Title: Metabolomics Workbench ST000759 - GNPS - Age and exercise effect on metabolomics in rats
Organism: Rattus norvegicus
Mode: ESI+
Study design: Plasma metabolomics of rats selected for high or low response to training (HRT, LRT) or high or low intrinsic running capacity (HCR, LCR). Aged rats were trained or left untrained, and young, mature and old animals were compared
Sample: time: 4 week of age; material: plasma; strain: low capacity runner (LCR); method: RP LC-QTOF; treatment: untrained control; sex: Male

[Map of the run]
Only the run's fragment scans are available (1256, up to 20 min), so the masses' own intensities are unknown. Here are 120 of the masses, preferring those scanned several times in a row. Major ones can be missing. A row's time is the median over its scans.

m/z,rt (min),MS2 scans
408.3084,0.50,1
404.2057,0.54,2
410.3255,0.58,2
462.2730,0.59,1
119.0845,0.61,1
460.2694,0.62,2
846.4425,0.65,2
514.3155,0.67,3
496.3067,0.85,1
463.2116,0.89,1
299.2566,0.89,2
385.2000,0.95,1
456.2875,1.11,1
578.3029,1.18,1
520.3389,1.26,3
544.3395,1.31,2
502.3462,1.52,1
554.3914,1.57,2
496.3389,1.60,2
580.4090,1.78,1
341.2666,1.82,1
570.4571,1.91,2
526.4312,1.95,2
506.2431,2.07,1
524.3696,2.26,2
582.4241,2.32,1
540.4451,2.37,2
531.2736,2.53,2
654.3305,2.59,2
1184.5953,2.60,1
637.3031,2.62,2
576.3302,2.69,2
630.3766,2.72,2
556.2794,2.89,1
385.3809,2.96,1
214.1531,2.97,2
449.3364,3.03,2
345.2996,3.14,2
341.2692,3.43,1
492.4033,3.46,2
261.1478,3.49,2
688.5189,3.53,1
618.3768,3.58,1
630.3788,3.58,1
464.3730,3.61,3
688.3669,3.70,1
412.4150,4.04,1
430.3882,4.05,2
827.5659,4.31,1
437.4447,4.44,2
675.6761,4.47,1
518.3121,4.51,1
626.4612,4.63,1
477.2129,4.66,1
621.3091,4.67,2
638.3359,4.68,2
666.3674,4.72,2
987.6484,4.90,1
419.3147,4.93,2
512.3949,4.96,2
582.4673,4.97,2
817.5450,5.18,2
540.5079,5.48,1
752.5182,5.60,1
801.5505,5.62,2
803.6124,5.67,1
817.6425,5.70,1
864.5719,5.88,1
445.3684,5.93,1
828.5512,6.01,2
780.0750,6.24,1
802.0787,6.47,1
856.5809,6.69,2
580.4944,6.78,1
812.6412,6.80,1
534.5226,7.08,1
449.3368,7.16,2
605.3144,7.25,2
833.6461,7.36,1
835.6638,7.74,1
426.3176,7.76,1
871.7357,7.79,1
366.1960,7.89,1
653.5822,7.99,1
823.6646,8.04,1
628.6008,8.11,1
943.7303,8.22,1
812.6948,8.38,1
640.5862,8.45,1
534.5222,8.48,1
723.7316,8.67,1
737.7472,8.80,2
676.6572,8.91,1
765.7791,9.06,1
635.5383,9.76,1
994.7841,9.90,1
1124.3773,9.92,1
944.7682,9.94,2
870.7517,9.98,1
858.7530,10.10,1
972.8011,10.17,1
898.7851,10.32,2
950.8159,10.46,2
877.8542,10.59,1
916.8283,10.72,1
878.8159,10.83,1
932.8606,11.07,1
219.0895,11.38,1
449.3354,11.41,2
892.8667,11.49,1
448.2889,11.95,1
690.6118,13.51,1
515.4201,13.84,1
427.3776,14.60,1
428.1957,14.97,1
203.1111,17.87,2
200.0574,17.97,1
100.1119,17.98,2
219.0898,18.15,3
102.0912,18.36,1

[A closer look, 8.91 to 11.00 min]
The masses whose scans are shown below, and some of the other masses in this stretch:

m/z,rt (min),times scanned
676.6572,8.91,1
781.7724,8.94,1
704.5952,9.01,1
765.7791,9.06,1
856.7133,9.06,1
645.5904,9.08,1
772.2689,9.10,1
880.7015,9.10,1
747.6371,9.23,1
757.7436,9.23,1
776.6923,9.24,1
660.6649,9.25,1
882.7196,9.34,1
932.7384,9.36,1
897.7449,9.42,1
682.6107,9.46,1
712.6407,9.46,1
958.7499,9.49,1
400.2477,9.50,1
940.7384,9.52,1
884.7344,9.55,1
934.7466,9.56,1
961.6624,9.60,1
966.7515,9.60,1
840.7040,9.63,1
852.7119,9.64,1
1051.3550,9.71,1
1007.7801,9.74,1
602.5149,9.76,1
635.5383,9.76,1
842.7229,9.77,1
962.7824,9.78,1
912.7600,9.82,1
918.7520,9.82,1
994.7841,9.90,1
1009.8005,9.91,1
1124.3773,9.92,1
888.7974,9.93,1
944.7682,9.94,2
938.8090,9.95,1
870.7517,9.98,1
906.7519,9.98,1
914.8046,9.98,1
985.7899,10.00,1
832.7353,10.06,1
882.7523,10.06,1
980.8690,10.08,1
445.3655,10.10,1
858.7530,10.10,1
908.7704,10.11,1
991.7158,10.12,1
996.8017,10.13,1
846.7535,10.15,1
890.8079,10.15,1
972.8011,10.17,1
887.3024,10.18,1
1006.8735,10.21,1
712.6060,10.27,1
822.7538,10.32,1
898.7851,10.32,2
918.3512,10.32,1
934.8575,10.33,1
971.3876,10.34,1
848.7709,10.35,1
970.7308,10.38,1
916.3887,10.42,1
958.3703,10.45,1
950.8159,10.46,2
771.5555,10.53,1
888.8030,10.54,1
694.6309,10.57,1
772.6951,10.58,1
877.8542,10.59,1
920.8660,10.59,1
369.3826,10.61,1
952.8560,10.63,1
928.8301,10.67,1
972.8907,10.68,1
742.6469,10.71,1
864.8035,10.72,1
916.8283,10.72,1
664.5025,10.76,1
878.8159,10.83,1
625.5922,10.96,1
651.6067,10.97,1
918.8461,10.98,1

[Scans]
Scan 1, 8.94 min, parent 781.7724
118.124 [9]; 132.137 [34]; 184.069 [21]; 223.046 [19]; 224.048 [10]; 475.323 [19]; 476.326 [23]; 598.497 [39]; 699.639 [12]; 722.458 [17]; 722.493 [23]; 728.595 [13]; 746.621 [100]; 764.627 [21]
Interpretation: Low-mass fragments fit 132.137 C7H18NO+.

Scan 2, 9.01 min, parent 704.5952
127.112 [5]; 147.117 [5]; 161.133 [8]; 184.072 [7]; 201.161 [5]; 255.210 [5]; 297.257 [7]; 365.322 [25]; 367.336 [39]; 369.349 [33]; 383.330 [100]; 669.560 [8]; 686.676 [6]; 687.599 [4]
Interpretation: Tentatively the lipid CE 20:5;O (C47H74O3, [M+NH4]+). (p = 0.65).
Assigned peaks: 127.112 = C8H15O+ | 147.117 = C11H15+ | 161.133 = C12H17+ | 255.210 = C19H27+ | 297.257 = C22H33+ | 365.322 = C27H41+ | 367.336 = C27H43+ | 369.349 = C27H45+ | 383.330 = C27H43O+ | 669.560 = C47H73O2+ loss of H2O + NH3

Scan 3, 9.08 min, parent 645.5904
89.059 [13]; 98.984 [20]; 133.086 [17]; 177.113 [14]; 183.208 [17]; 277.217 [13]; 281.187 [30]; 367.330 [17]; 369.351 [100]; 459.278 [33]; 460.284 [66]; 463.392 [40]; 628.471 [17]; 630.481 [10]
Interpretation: Low-mass fragments fit 89.059 C4H9O2+.

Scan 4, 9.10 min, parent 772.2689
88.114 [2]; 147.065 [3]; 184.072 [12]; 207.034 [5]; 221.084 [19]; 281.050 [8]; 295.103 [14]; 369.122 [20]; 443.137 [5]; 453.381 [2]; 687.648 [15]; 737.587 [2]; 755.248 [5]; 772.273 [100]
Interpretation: Likely siloxane background ion. (p = 0.95)

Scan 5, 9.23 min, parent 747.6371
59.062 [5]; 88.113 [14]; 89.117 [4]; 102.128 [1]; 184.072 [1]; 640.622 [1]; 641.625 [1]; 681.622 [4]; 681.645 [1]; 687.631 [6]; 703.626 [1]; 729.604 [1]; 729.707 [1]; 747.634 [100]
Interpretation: Low-mass fragments fit 102.128 C6H16N+, 88.113 C5H14N+.

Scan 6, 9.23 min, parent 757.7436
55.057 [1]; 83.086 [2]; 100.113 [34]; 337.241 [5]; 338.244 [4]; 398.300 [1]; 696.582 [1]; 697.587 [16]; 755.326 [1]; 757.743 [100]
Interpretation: Low-mass fragments fit 100.113 C6H14N+, 83.086 C6H11+.

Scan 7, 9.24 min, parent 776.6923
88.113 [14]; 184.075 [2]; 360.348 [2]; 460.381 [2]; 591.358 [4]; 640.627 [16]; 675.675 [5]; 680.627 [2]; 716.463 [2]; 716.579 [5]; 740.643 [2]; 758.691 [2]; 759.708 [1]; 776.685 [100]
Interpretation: Low-mass fragments fit 88.113 C5H14N+.

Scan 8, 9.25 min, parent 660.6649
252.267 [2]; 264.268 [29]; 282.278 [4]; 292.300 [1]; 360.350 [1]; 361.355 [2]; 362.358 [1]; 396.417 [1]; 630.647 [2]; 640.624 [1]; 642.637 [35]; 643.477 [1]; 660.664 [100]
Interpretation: Best ion formula, uncertain: C44H86NO2+. This scan alone may not settle the call.

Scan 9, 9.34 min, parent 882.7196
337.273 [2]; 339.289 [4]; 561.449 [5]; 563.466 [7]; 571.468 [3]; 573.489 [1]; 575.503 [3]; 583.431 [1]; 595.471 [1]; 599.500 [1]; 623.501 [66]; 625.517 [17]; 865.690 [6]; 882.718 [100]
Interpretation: Likely formula C55H92O7 ([M+NH4]+, ion C55H96NO7+). (p = 0.84). Class: Glycerolipids.
Assigned peaks: 339.289 = C21H39O3+ | 561.449 = C35H61O5+ | 563.466 = C35H63O5+ | 571.468 = C37H63O4+ | 575.503 = C37H67O4+ | 623.501 = C41H67O4+ | 625.517 = C41H69O4+ | 865.690 = C55H93O7+ loss of NH3 | 882.718 = C55H96NO7+ precursor

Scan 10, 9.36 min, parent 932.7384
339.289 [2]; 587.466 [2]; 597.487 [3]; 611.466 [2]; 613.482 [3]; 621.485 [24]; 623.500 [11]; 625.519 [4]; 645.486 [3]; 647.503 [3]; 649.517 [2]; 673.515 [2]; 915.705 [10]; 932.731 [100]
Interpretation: Best ion formula, uncertain: C59H98NO7+. (p = 0.59).
Assigned peaks: 339.289 = C21H39O3+ | 587.466 = C37H63O5+ | 597.487 = C39H65O4+ | 611.466 = C39H63O5+ | 613.482 = C39H65O5+ | 621.485 = C41H65O4+ | 623.500 = C41H67O4+ | 625.519 = C41H69O4+ | 645.486 = C43H65O4+ | 647.503 = C43H67O4+ | 649.517 = C43H69O4+ | 673.515 = C45H69O4+ | 915.705 = C59H95O7+ loss of NH3 | 932.731 = C59H98NO7+ precursor

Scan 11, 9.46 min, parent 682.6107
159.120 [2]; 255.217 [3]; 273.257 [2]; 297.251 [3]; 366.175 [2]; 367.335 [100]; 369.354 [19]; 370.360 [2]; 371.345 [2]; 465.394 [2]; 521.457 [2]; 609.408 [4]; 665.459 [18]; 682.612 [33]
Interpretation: Probably CE 18:2;O, C45H76O3, as [M+NH4]+. (p = 0.76).
Assigned peaks: 367.335 = C27H43+ | 369.354 = C27H45+ | 682.612 = C45H80NO3+ precursor

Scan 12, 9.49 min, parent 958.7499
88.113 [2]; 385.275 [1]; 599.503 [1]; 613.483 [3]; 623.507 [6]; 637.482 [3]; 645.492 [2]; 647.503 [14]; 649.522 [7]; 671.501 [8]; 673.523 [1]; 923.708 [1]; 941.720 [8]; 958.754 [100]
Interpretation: Best ion formula, uncertain: C61H100NO7+. Another ion of the same compound would help confirm this. (p = 0.54).
Assigned peaks: 88.113 = C5H14N+ | 385.275 = C25H37O3+ | 599.503 = C39H67O4+ | 613.483 = C39H65O5+ | 637.482 = C41H65O5+ | 645.492 = C43H65O4+ | 647.503 = C43H67O4+ | 649.522 = C43H69O4+ | 671.501 = C45H67O4+ | 673.523 = C45H69O4+ | 923.708 = C61H95O6+ loss of H2O + NH3 | 941.720 = C61H97O7+ loss of NH3 | 958.754 = C61H100NO7+ precursor

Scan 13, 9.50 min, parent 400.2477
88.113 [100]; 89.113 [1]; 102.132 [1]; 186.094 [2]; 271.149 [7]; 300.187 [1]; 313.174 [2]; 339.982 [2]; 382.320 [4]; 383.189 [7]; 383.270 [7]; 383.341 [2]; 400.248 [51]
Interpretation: Formula candidates: C24H34NO4+ 0.65. Under C24H34NO4+: assigned ions: 271.149 C21H19+, 88.113 C5H14N+.

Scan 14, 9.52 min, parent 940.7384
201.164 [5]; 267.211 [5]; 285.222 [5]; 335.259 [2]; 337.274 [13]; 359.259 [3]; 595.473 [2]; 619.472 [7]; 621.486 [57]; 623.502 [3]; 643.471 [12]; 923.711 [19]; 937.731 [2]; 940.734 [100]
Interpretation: Level 3: TG 58:12 | C61H94O6 | [M+NH4]+.
Assigned peaks: 201.164 = C15H21+ | 267.211 = C20H27+ | 285.222 = C20H29O+ | 337.274 = C21H37O3+ | 359.259 = C23H35O3+ | 619.472 = C41H63O4+ | 621.486 = C41H65O4+ | 623.502 = C41H67O4+ | 643.471 = C43H63O4+ | 923.711 = C61H95O6+ loss of NH3 | 940.734 = C61H98NO6+ precursor

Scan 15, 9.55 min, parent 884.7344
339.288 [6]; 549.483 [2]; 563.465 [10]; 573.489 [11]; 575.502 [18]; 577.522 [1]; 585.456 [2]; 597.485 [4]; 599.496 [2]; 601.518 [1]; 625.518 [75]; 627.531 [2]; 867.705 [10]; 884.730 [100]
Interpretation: Best ion formula, uncertain: C55H98NO7+.
Assigned peaks: 339.288 = C21H39O3+ | 563.465 = C35H63O5+ | 573.489 = C37H65O4+ | 575.502 = C37H67O4+ | 597.485 = C39H65O4+ | 625.518 = C41H69O4+ | 867.705 = C55H95O7+ loss of NH3 | 884.730 = C55H98NO7+ precursor

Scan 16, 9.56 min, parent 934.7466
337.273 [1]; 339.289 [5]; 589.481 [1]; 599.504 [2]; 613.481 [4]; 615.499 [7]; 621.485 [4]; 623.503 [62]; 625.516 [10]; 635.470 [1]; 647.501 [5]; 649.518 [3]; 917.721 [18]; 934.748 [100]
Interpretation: Likely formula C59H96O7 ([M+NH4]+, ion C59H100NO7+). (p = 0.89). Class: Glycerolipids.
Assigned peaks: 339.289 = C21H39O3+ | 613.481 = C39H65O5+ | 615.499 = C39H67O5+ | 621.485 = C41H65O4+ | 623.503 = C41H67O4+ | 625.516 = C41H69O4+ | 647.501 = C43H67O4+ | 649.518 = C43H69O4+ | 917.721 = C59H97O7+ loss of NH3 | 934.748 = C59H100NO7+ precursor

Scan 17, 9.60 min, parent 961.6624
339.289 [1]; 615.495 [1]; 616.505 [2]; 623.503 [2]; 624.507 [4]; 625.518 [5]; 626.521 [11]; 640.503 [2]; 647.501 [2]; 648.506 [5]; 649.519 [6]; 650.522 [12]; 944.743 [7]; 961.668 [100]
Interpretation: Elutes with scan 14, and the two masses fit one molecule, C61H94O6, as [M+NH4]+ there and [M+K]+ here. So this ion is probably C61H94KO6+.
Assigned peaks: 339.289 = C21H39O3+ | 626.521 = C43H71K+• | 961.668 = C61H94KO6+ precursor

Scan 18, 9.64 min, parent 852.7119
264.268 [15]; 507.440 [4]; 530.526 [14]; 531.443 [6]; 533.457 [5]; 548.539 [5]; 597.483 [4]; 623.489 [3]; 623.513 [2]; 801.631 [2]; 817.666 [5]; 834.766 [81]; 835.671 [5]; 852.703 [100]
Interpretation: Best ion formula, uncertain: C54H94NO6+. This scan alone may not settle the call.

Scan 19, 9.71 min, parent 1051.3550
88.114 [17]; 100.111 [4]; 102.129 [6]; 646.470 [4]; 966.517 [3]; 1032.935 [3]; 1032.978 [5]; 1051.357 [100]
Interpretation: Low-mass fragments fit 102.129 C6H16N+, 100.111 C6H14N+.

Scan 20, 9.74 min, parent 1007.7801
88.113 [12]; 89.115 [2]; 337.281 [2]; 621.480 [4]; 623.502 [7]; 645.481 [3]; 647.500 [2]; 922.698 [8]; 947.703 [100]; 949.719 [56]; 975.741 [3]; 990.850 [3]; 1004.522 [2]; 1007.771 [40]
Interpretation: Best ion formula, uncertain: C65H103N2O6+. Another ion of the same compound would help confirm this. (p = 0.76).
Assigned peaks: 922.698 = C60H92NO6+ loss of C5H11N | 947.703 = C62H93NO6+• | 949.719 = C62H95NO6+• | 1007.771 = C65H103N2O6+ precursor

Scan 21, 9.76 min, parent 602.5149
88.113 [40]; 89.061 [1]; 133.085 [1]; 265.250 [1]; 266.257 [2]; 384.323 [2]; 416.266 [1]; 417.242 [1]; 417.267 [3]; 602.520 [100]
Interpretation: Low-mass fragments fit 88.113 C5H14N+. Formula candidates: C38H68NO4+ 0.44.

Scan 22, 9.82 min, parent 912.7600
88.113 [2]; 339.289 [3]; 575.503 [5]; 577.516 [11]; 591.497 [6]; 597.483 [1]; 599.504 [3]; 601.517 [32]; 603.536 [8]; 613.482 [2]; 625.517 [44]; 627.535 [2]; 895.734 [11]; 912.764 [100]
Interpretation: Best ion formula, uncertain: C57H102NO7+.
Assigned peaks: 339.289 = C21H39O3+ | 575.503 = C37H67O4+ | 577.516 = C37H69O4+ | 591.497 = C37H67O5+ | 599.504 = C39H67O4+ | 601.517 = C39H69O4+ | 603.536 = C39H71O4+ | 613.482 = C39H65O5+ | 625.517 = C41H69O4+ | 627.535 = C41H71O4+ | 895.734 = C57H99O7+ loss of NH3 | 912.764 = C57H102NO7+ precursor

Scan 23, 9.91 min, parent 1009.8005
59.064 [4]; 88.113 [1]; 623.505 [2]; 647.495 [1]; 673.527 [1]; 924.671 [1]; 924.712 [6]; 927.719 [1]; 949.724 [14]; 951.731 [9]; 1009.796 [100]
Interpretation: Best ion formula, uncertain: C65H105N2O6+. Another ion of the same compound would help confirm this. (p = 0.55).
Assigned peaks: 88.113 = C5H14N+ | 623.505 = C41H67O4+ | 647.495 = C45H63N2O+ | 924.712 = C60H94NO6+ loss of C5H11N | 949.724 = C63H97O6+ loss of C2H8N2 | 951.731 = C62H97NO6+• | 1009.796 = C65H105N2O6+ precursor

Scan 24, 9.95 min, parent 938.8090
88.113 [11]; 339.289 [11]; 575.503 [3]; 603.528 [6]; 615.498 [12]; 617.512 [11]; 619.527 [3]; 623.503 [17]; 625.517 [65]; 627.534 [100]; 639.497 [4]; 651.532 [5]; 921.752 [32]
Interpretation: Best ion formula, uncertain: C60H108NO6+.
Assigned peaks: 339.289 = C21H39O3+ | 615.498 = C39H67O5+ | 617.512 = C39H69O5+ | 623.503 = C41H67O4+ | 625.517 = C41H69O4+ | 627.534 = C41H71O4+ | 651.532 = C43H71O4+

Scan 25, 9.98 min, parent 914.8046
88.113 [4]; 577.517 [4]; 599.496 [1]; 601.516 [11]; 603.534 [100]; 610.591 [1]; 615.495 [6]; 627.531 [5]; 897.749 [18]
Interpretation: Best ion formula, uncertain: C58H106NO6+.

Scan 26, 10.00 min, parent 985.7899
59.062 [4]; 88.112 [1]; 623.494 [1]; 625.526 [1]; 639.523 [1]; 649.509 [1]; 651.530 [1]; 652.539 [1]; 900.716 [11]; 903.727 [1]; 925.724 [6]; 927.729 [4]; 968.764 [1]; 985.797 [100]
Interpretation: Precursor loses NH3 to 968.764. Low-mass fragments fit 88.112 C5H14N+, 59.062 C2H7N2+.

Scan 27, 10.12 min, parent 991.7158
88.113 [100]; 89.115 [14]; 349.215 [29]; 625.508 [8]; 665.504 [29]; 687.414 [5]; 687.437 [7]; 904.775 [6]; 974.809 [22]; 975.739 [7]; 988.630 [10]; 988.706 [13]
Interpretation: Best ion formula, uncertain: C63H100KO6+. Another ion of the same compound would help confirm this.

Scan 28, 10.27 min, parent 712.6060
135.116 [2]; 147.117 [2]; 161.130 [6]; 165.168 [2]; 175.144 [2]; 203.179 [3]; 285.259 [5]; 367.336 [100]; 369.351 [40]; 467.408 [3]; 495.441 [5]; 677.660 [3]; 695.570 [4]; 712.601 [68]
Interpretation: Tentatively the lipid CE 22:7 (C49H74O2, [M+NH4]+). (p = 0.59).
Assigned peaks: 285.259 = C21H33+ | 367.336 = C27H43+ | 369.351 = C27H45+ | 712.601 = C49H78NO2+ precursor

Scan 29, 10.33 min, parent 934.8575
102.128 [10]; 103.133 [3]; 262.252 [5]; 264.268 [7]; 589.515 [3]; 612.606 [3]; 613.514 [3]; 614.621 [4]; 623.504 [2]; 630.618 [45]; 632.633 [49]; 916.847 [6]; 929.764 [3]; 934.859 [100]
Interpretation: Precursor loses H2O to 916.847. Low-mass fragments fit 102.128 C6H16N+.

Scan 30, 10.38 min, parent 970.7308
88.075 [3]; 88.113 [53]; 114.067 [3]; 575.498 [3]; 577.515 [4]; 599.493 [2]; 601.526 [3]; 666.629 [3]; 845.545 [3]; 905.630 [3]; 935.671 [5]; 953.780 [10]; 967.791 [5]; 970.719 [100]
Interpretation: Low-mass fragments fit 88.113 C5H14N+, 88.075 C4H10NO+.

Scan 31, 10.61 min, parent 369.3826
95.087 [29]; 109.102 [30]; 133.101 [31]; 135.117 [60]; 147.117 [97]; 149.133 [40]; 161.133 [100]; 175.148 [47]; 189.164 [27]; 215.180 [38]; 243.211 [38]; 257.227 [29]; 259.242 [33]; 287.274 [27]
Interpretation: Low-mass fragments fit 161.133 C12H17+, 149.133 C11H17+, 147.117 C11H15+, 135.117 C10H15+, 133.101 C10H13+, 109.102 C8H13+. Formula candidates: C23H49N2O+ 0.14.

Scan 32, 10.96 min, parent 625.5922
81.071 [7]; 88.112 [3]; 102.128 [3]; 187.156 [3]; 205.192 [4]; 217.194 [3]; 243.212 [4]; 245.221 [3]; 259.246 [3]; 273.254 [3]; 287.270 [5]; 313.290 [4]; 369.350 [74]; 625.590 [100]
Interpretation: Likely Cholesteryl palmitate, CCCCCCCCCCCCCCCC(=O)OC1CCC2(C)C(=CCC3C2CCC2(C)C(C(C)CCCC(C)C)CCC32)C1 or a close isomer (C43H76O2, [M+H]+). (p = 0.89). Class: Steroids and steroid derivatives.
Candidates for C43H76O2 [M+H]+, with the chance of each: Cholesteryl palmitate, CCCCCCCCCCCCCCCC(=O)OC1CCC2(C)C(=CCC3C2CCC2(C)C(C(C)CCCC(C)C)CCC32)C1 (38%) | CC(C)CCCCCCCC(=O)CCCCCOC1CCC2(C)C(=CCC3C2CCC2(C)C(C(C)CCCC(C)C)CCC32)C1 (11%) | CCCCCCCCCCCCCCCC(=O)OC1CCC2(C)C(=CCC3C2CCC2(C)C(CCCCCCCC)CCC32)C1 (7%) | none of these (44%)
Assigned peaks: 243.212 = C18H27+ | 313.290 = C23H37+ | 369.350 = C27H45+ | 625.590 = C43H77O2+ precursor

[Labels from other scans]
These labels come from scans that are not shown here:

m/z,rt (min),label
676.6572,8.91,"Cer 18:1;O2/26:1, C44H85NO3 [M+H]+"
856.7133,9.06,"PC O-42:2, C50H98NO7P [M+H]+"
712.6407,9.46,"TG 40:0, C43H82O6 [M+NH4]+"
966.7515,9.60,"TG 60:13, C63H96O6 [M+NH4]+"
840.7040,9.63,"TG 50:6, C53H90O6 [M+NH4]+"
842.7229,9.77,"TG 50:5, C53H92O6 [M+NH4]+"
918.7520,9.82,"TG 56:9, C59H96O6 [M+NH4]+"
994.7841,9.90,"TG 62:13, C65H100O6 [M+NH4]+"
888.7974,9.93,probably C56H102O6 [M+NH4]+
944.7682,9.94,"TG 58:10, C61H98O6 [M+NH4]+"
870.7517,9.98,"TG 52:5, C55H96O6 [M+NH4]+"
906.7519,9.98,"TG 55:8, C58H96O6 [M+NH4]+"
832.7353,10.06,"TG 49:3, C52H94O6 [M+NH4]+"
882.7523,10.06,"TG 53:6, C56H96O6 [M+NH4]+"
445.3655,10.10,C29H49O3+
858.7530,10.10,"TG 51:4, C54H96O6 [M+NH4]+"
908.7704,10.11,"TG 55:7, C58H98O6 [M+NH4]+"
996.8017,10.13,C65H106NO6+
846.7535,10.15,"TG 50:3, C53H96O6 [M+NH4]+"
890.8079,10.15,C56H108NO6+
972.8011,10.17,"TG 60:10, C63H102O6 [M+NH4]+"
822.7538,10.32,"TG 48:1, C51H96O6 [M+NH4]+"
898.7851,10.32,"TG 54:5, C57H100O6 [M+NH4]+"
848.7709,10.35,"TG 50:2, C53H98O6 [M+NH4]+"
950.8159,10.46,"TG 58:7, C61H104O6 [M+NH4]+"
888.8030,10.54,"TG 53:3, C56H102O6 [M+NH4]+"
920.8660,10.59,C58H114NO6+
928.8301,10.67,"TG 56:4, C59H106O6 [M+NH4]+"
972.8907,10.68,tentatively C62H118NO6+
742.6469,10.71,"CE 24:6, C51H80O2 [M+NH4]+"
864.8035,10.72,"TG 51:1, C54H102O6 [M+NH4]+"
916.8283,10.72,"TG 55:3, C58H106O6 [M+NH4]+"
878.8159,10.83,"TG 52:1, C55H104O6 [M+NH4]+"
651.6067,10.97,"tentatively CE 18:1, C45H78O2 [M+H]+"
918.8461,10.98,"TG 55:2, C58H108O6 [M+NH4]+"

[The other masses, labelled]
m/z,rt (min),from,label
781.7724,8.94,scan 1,unassigned
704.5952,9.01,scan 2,"tentatively CE 20:5;O, C47H74O3 [M+NH4]+"
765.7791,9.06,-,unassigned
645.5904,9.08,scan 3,unassigned
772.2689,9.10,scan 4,probably a siloxane background ion
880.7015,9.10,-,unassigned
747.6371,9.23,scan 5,unassigned
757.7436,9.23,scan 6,unassigned
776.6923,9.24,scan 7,unassigned
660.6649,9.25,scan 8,tentatively C44H86NO2+
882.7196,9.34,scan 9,probably C55H92O7 [M+NH4]+
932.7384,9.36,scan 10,tentatively C59H98NO7+
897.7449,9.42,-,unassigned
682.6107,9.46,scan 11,"likely CE 18:2;O, C45H76O3 [M+NH4]+"
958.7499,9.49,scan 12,tentatively C61H100NO7+
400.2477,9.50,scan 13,unassigned
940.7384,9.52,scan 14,"TG 58:12, C61H94O6 [M+NH4]+"
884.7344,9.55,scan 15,tentatively C55H98NO7+
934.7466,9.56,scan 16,probably C59H96O7 [M+NH4]+
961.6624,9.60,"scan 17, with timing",probably [M+K]+ of the molecule that gives 940.7384 (TG 58:12)
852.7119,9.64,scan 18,tentatively C54H94NO6+
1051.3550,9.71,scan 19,unassigned
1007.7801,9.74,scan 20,tentatively C65H103N2O6+
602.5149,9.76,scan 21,unassigned
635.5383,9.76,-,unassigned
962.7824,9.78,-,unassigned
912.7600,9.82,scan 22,tentatively C57H102NO7+
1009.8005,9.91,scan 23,tentatively C65H105N2O6+
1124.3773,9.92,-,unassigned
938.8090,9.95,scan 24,tentatively C60H108NO6+
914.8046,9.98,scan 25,perhaps an isotope peak of C58H106NO6+
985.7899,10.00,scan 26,unassigned
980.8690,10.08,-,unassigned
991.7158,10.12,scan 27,tentatively C63H100KO6+
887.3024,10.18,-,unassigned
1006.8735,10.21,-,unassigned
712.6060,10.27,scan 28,"tentatively CE 22:7, C49H74O2 [M+NH4]+"
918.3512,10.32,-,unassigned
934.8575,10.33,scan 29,unassigned
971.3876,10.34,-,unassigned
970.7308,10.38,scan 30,unassigned
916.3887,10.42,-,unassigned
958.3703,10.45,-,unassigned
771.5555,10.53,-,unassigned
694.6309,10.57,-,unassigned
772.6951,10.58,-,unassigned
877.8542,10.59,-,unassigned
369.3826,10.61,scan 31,unassigned
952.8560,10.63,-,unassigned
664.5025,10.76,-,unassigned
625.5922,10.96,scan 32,"likely Cholesteryl palmitate or an isomer, C43H76O2 [M+H]+"

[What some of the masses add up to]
- At 9.52 min, 2 masses probably come from one molecule, TG 58:12 (C61H94O6): 940.7384 [M+NH4]+ and 961.6624 [M+K]+.